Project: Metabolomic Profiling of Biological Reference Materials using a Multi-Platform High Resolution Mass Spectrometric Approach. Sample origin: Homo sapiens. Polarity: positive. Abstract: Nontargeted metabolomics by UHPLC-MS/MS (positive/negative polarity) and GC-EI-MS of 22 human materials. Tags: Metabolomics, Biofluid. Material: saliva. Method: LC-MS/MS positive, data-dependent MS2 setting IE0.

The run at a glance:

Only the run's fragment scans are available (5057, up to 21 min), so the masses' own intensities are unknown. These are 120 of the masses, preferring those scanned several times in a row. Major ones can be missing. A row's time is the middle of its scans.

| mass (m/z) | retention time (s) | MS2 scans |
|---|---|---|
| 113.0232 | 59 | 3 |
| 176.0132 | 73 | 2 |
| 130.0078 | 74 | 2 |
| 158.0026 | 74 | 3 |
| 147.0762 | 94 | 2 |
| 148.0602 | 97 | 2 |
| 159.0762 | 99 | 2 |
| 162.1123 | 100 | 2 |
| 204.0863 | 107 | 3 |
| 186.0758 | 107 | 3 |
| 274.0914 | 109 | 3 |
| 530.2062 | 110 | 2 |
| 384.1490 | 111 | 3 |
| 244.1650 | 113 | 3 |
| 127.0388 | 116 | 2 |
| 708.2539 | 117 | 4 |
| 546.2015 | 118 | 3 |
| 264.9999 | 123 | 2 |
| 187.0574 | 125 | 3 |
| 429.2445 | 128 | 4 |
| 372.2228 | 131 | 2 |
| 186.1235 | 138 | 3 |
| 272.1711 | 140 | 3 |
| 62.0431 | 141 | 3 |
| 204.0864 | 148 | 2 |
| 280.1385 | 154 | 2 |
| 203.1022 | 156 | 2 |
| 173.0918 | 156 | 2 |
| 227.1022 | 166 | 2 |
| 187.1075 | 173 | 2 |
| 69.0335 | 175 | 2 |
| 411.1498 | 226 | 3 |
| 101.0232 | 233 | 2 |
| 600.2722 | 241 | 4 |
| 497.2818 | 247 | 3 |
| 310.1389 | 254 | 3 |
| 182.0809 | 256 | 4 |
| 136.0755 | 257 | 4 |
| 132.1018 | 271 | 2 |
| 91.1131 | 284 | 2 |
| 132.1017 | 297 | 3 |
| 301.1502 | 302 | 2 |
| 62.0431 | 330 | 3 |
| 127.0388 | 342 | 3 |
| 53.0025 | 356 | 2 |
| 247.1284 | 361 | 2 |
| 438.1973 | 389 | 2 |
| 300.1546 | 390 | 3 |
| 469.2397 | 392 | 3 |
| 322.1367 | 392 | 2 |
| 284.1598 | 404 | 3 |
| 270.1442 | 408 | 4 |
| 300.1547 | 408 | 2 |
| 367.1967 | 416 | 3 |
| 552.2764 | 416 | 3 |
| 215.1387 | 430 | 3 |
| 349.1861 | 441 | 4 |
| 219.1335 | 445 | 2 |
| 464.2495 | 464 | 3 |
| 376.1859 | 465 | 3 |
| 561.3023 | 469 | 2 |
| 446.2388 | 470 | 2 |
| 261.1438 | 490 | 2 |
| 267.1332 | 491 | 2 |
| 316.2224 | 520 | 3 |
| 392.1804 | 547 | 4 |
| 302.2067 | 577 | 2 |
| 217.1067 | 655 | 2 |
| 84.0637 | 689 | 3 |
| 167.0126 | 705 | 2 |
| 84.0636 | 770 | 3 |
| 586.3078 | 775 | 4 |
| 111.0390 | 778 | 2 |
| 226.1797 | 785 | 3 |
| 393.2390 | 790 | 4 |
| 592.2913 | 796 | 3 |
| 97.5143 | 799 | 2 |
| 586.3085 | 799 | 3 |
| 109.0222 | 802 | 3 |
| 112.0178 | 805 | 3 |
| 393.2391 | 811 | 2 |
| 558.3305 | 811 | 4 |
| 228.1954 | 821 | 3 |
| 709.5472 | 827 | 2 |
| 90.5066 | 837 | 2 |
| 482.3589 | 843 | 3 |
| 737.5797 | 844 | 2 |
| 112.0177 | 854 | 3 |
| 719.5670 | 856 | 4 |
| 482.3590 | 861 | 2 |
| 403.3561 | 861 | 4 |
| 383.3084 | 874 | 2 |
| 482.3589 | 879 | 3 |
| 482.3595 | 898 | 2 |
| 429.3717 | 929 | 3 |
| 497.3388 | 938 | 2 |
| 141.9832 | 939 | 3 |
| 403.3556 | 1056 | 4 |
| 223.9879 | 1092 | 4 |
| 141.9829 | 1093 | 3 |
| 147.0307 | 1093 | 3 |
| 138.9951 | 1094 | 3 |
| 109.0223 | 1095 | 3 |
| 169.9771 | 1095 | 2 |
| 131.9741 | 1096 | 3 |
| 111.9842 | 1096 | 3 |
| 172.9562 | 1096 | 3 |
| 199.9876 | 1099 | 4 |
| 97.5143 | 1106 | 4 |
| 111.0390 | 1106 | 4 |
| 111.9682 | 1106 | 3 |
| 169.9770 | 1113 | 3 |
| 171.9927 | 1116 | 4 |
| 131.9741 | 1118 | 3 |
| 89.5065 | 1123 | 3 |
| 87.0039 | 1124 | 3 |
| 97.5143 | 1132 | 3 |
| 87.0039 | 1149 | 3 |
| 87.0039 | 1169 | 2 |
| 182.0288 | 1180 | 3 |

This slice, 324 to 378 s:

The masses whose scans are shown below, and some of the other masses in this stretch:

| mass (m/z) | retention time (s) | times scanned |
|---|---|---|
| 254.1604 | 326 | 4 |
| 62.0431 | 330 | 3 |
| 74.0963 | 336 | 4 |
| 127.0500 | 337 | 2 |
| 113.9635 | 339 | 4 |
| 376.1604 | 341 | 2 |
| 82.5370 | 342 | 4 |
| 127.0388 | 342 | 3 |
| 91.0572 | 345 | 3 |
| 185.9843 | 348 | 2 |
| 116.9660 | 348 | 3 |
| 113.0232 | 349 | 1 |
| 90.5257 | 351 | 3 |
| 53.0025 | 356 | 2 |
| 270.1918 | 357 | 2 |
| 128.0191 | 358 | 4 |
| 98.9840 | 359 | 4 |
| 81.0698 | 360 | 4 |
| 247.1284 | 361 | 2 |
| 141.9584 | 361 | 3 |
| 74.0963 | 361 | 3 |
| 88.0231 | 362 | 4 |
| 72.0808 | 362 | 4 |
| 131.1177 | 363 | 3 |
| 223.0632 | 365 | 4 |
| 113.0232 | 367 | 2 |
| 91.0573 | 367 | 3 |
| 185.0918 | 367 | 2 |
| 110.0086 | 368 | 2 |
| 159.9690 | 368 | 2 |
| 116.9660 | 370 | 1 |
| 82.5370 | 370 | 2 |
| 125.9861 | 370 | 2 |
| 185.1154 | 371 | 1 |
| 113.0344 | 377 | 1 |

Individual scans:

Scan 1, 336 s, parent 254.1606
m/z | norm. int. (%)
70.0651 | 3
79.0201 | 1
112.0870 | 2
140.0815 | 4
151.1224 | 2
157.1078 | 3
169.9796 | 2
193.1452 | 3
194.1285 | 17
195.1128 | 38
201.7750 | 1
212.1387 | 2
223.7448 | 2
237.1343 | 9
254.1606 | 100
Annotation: Tentatively Verpacamide A, NC(N)=NCCCC1NC(=O)C2CCCN2C1=O or a related isomer (C11H19N5O2, [M+H]+). Estimated probability 0.57. Class: Carboxylic acids and derivatives.
Fragment ions:
  70.0651: C4H8N+ (C7H12N4O2 lost)
  112.0870: C5H10N3+ (C6H10N2O2 lost)
  140.0815: C6H10N3O+ (C5H10N2O lost)
  151.1224: C9H15N2+ (C2H5N3O2 lost)
  157.1078: C6H13N4O+ (C5H7NO lost)
  193.1452: C10H17N4+ (CH3NO2 lost)
  194.1285: C10H16N3O+ (CH4N2O lost)
  195.1128: C10H15N2O2+ (CH5N3 lost)
  212.1387: C10H18N3O2+ (CH2N2 lost)
  237.1343: C11H17N4O2+ (NH3 lost)
  254.1606: C11H20N5O2+ precursor

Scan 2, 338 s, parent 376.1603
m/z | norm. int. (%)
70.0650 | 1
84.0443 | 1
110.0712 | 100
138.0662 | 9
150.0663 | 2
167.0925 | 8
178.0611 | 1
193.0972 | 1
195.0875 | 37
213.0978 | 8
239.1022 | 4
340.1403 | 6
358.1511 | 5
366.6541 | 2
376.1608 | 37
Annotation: Tentatively NC(Cc1cnc[nH]1)C(=O)NCC(=O)NC(Cc1ccc(O)cc1)C(=O)O or a related isomer (C17H21N5O5, [M+H]+). Estimated probability 0.52. Class: Polypeptides.
Ranked candidates for C17H21N5O5 [M+H]+:
  0.36 NC(Cc1cnc[nH]1)C(=O)NCC(=O)NC(Cc1ccc(O)cc1)C(=O)O
  0.64 none of these
Fragment ions:
  110.0712: C5H8N3+
  138.0662: C6H8N3O+
  167.0925: C7H11N4O+
  195.0875: C8H11N4O2+ (C9H11NO3 lost)
  213.0978: C8H13N4O3+ (C9H9NO2 lost)
  340.1403: C17H18N5O3+ (2 H2O lost)
  358.1511: C17H20N5O4+ (H2O lost)
  376.1608: C17H22N5O5+ precursor

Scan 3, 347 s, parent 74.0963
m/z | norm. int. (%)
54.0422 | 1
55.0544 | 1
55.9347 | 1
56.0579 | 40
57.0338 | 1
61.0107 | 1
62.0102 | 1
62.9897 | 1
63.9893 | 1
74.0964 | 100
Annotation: Composition C4H12N+; not identified further.

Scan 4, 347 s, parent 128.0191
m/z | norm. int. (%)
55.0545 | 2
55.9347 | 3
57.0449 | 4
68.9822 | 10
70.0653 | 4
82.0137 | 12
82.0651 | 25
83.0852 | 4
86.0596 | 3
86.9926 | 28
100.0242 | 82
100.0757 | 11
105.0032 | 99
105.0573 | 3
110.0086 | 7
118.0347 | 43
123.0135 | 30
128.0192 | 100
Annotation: Probably not a sample metabolite as such: magnesium adduct ion, MgC3H6NO3+. Estimated probability 0.87.

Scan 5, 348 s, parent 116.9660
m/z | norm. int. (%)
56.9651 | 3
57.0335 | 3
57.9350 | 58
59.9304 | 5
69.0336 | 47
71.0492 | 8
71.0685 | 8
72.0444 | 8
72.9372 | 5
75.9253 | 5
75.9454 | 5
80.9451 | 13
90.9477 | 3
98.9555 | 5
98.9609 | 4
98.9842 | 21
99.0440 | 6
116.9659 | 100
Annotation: Reads as inorganic or metal-containing ion. Estimated probability 0.80.

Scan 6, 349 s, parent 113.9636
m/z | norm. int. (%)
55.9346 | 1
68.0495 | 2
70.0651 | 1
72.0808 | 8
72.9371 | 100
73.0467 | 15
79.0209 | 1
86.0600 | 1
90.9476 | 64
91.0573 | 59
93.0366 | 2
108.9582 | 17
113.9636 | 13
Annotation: Probably not a sample metabolite as such: iron adduct ion, FeC2H4NO+. Estimated probability 0.97.

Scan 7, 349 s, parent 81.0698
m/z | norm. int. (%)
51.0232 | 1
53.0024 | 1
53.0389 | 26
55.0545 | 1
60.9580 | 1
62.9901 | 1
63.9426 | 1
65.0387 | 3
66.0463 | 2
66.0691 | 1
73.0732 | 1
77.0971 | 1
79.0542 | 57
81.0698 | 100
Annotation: Composition C6H9+; not identified further.

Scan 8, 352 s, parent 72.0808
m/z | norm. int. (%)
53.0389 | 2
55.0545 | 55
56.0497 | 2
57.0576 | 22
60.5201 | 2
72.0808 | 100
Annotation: Ion C4H10N+, likely [M+H]+ of C4H9N; structure open. Estimated probability 0.92.
Ranked candidates:
  0.38 Pyrrolidine, C1CCNC1 as [M+H]+
  0.05 1-amino-2-methylpropan-2-ol, CC(C)(O)CN as [M+H-H2O]+
  0.57 none of these
Fragment ions:
  55.0545: C4H7+ (NH3 lost)
  72.0808: C4H10N+ precursor

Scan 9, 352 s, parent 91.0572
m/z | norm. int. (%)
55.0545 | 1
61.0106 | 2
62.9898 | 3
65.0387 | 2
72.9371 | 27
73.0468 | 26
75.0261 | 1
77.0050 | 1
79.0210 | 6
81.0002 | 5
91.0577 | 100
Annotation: Losses from the precursor: H2O to 73.0468. No formula scored well. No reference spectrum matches.

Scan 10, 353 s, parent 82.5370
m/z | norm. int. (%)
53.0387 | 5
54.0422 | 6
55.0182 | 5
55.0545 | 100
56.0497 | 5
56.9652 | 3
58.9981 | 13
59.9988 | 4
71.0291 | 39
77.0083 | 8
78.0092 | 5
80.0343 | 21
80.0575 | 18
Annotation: No formula scored well. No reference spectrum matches.

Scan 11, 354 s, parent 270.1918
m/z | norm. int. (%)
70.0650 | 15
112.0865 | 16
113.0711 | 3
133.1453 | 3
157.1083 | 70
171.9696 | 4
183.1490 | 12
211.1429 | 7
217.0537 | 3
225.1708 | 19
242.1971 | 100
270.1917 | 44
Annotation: Tentative composition C12H24N5O2+. Estimated probability 0.83. Class: Carboxylic acids and derivatives.
Fragment ions:
  70.0650: C4H8N+
  112.0865: C5H10N3+ (C7H14N2O2 lost)
  157.1083: C6H13N4O+ (C6H11NO lost)
  183.1490: C10H19N2O+ (C2H5N3O lost)
  225.1708: C11H21N4O+ (CH3NO lost)
  242.1971: C11H24N5O+ (CO lost)
  270.1917: C12H24N5O2+ precursor

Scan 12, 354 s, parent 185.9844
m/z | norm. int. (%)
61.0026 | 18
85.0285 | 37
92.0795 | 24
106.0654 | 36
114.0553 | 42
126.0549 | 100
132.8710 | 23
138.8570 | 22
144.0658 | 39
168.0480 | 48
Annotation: Probably not a sample metabolite as such: iron adduct ion, FeC5H8NO3+. This scan alone may not settle the call. Estimated probability 0.89.

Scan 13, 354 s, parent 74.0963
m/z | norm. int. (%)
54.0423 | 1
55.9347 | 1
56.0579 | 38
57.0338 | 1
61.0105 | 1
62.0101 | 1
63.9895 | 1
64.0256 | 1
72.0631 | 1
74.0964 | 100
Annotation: Composition C4H12N+; not identified further.

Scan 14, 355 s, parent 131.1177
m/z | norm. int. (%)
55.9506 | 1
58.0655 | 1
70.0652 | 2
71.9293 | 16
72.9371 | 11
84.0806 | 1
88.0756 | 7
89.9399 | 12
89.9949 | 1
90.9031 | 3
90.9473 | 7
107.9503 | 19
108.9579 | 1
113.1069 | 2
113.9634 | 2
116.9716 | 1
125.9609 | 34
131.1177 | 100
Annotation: Composition C6H15N2O+; not identified further.

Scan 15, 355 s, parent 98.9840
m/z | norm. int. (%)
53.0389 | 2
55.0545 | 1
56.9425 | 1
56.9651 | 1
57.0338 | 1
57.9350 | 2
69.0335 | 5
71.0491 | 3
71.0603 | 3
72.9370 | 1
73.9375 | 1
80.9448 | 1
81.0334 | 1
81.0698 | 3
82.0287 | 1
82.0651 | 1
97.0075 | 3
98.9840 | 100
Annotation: No formula scored well. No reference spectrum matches.

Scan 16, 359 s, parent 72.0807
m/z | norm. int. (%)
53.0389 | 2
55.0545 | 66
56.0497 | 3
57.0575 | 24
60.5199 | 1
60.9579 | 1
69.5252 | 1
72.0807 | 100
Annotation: Composition C4H10N+; not identified further. Possibly formed in the source. Estimated probability 1.00.
Fragment ions:
  55.0545: C4H7+ (NH3 lost)
  56.0497: C3H6N+ (CH4 lost)
  72.0807: C4H10N+ precursor

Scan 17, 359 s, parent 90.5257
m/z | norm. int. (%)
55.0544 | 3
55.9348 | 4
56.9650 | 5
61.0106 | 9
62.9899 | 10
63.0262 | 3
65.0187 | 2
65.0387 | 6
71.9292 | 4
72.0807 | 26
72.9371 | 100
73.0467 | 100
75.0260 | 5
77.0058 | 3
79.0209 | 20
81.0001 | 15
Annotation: No formula scored well. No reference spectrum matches.

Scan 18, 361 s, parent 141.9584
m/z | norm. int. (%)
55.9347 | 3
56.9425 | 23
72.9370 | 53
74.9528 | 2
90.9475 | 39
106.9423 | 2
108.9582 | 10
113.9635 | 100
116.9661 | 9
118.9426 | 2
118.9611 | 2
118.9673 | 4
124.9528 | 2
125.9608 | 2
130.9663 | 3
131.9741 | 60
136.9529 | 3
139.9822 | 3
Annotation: Reads as inorganic or metal-containing ion. Estimated probability 0.80.

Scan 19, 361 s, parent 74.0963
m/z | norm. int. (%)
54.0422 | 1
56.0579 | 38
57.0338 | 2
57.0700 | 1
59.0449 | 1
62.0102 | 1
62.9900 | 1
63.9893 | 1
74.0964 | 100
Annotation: Composition C4H12N+; not identified further.

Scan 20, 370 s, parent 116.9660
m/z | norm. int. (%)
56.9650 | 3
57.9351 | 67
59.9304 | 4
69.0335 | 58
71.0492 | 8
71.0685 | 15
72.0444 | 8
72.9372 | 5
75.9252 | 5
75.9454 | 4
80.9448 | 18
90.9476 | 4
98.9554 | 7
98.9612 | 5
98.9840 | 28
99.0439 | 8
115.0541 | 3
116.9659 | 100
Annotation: Reads as inorganic or metal-containing ion. Estimated probability 0.80.

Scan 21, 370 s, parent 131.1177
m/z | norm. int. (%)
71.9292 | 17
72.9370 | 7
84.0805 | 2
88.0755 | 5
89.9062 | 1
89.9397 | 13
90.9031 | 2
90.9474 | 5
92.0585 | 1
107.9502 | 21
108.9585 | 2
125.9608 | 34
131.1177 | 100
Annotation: Composition C6H15N2O+; not identified further.

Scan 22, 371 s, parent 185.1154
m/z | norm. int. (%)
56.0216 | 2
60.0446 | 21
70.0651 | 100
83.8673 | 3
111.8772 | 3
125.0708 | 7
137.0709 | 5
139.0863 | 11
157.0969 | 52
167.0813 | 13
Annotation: Fragments with one fitting formula: 157.0969 C7H13N2O2+, 139.0863 C7H11N2O+, 125.0708 C6H9N2O+. No formula scored well. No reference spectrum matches.

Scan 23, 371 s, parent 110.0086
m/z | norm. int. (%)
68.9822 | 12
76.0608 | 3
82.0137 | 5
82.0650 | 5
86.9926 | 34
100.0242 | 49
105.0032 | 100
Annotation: Probably not a sample metabolite as such: magnesium adduct ion, MgC3H4NO2+. Estimated probability 0.96.

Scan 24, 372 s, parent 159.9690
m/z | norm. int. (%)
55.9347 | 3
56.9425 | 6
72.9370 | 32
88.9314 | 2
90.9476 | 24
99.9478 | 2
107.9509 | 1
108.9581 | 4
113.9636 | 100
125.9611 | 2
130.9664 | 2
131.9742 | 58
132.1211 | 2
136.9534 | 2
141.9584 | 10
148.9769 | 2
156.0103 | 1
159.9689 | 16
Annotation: Reads as inorganic or metal-containing ion. Estimated probability 0.80.

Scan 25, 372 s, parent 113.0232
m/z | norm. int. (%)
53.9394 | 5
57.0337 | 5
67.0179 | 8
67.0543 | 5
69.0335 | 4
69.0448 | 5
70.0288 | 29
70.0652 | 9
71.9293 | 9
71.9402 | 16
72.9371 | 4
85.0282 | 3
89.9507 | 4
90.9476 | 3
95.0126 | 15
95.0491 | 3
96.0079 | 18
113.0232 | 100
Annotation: Losses from the precursor: H2O to 95.0126, CO to 85.0282, CO2 to 69.0335, CH2O2 to 67.0179. Fragments with one fitting formula: 95.0126 C5H3O2+, 85.0282 C4H5O2+, 69.0335 C4H5O+, 67.0179 C4H3O+, 57.0337 C3H5O+. No formula scored well. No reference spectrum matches.

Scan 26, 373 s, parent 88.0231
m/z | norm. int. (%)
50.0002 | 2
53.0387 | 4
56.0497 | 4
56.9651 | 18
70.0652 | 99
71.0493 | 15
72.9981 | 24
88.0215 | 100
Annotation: No formula scored well. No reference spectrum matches.

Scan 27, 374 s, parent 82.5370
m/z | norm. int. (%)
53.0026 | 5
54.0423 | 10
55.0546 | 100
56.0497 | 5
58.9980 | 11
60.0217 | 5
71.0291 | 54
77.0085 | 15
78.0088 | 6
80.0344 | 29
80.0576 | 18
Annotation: No formula scored well. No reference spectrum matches.

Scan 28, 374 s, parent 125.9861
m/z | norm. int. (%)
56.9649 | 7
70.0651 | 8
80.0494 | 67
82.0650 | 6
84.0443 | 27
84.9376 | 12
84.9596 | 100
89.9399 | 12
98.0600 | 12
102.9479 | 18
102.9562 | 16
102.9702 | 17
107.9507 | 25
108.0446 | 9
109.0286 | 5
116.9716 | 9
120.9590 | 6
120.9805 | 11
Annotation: Reads as inorganic or metal-containing ion. Estimated probability 0.80.

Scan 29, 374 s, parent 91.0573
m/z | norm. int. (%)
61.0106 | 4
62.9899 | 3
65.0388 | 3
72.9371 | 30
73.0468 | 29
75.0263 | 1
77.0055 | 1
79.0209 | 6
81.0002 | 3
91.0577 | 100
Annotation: Losses from the precursor: H2O to 73.0468. No formula scored well. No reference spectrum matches.

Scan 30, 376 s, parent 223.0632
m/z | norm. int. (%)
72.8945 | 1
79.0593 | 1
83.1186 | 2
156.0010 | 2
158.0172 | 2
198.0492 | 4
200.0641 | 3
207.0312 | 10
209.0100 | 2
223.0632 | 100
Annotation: Reads as siloxane background ion. Estimated probability 0.95.

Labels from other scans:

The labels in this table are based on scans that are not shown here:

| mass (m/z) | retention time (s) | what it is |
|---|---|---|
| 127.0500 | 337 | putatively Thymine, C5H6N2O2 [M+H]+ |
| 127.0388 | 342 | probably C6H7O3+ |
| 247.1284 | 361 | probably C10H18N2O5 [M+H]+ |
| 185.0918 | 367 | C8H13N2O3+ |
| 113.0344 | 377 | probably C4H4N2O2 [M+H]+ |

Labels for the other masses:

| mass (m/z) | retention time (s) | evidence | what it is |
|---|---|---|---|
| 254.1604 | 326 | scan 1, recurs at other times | tentatively Verpacamide A or an isomer, C11H19N5O2 [M+H]+ (perhaps background, or a peak's tail) |
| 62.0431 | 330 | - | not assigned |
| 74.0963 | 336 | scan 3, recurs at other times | probably C4H12N+ (perhaps background, or a peak's tail) |
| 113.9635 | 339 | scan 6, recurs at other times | probably an iron adduct ion (perhaps background, or a peak's tail) |
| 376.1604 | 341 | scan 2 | tentatively NC(Cc1cnc[nH]1)C(=O)NCC(=O)NC(Cc1ccc(O)cc1)C(=O)O or an isomer, C17H21N5O5 [M+H]+ |
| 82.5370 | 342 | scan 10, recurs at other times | not assigned (perhaps background, or a peak's tail) |
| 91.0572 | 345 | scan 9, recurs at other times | not assigned (perhaps background, or a peak's tail) |
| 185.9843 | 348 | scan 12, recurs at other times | probably an iron adduct ion (perhaps background, or a peak's tail) |
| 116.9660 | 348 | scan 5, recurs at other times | probably an inorganic or metal-containing ion (perhaps background, or a peak's tail) |
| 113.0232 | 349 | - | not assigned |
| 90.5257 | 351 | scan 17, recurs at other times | not assigned (perhaps background, or a peak's tail) |
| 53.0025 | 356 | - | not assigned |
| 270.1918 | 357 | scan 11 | tentatively C12H24N5O2+ |
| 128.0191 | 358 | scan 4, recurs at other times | probably a magnesium adduct ion (perhaps background, or a peak's tail) |
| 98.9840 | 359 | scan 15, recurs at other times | not assigned (perhaps background, or a peak's tail) |
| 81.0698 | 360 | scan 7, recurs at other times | probably C6H9+ (perhaps background, or a peak's tail) |
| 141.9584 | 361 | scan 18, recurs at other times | probably an inorganic or metal-containing ion (perhaps background, or a peak's tail) |
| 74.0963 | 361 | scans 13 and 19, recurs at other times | probably C4H12N+ (perhaps background, or a peak's tail) |
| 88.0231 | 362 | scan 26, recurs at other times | not assigned (perhaps background, or a peak's tail) |
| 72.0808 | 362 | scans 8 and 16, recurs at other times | probably C4H9N [M+H]+ (perhaps background, or a peak's tail) |
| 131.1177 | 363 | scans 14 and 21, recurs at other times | probably C6H15N2O+ (perhaps background, or a peak's tail) |
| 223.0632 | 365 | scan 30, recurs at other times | probably a siloxane background ion (perhaps background, or a peak's tail) |
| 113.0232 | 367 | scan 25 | not assigned |
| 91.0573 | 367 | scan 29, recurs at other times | not assigned (perhaps background, or a peak's tail) |
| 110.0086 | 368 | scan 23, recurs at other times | probably a magnesium adduct ion (perhaps background, or a peak's tail) |
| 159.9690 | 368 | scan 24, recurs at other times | probably an inorganic or metal-containing ion (perhaps background, or a peak's tail) |
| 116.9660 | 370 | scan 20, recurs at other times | probably an inorganic or metal-containing ion (perhaps background, or a peak's tail) |
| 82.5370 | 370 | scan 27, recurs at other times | not assigned (perhaps background, or a peak's tail) |
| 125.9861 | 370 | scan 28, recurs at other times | probably an inorganic or metal-containing ion (perhaps background, or a peak's tail) |
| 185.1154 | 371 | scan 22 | not assigned |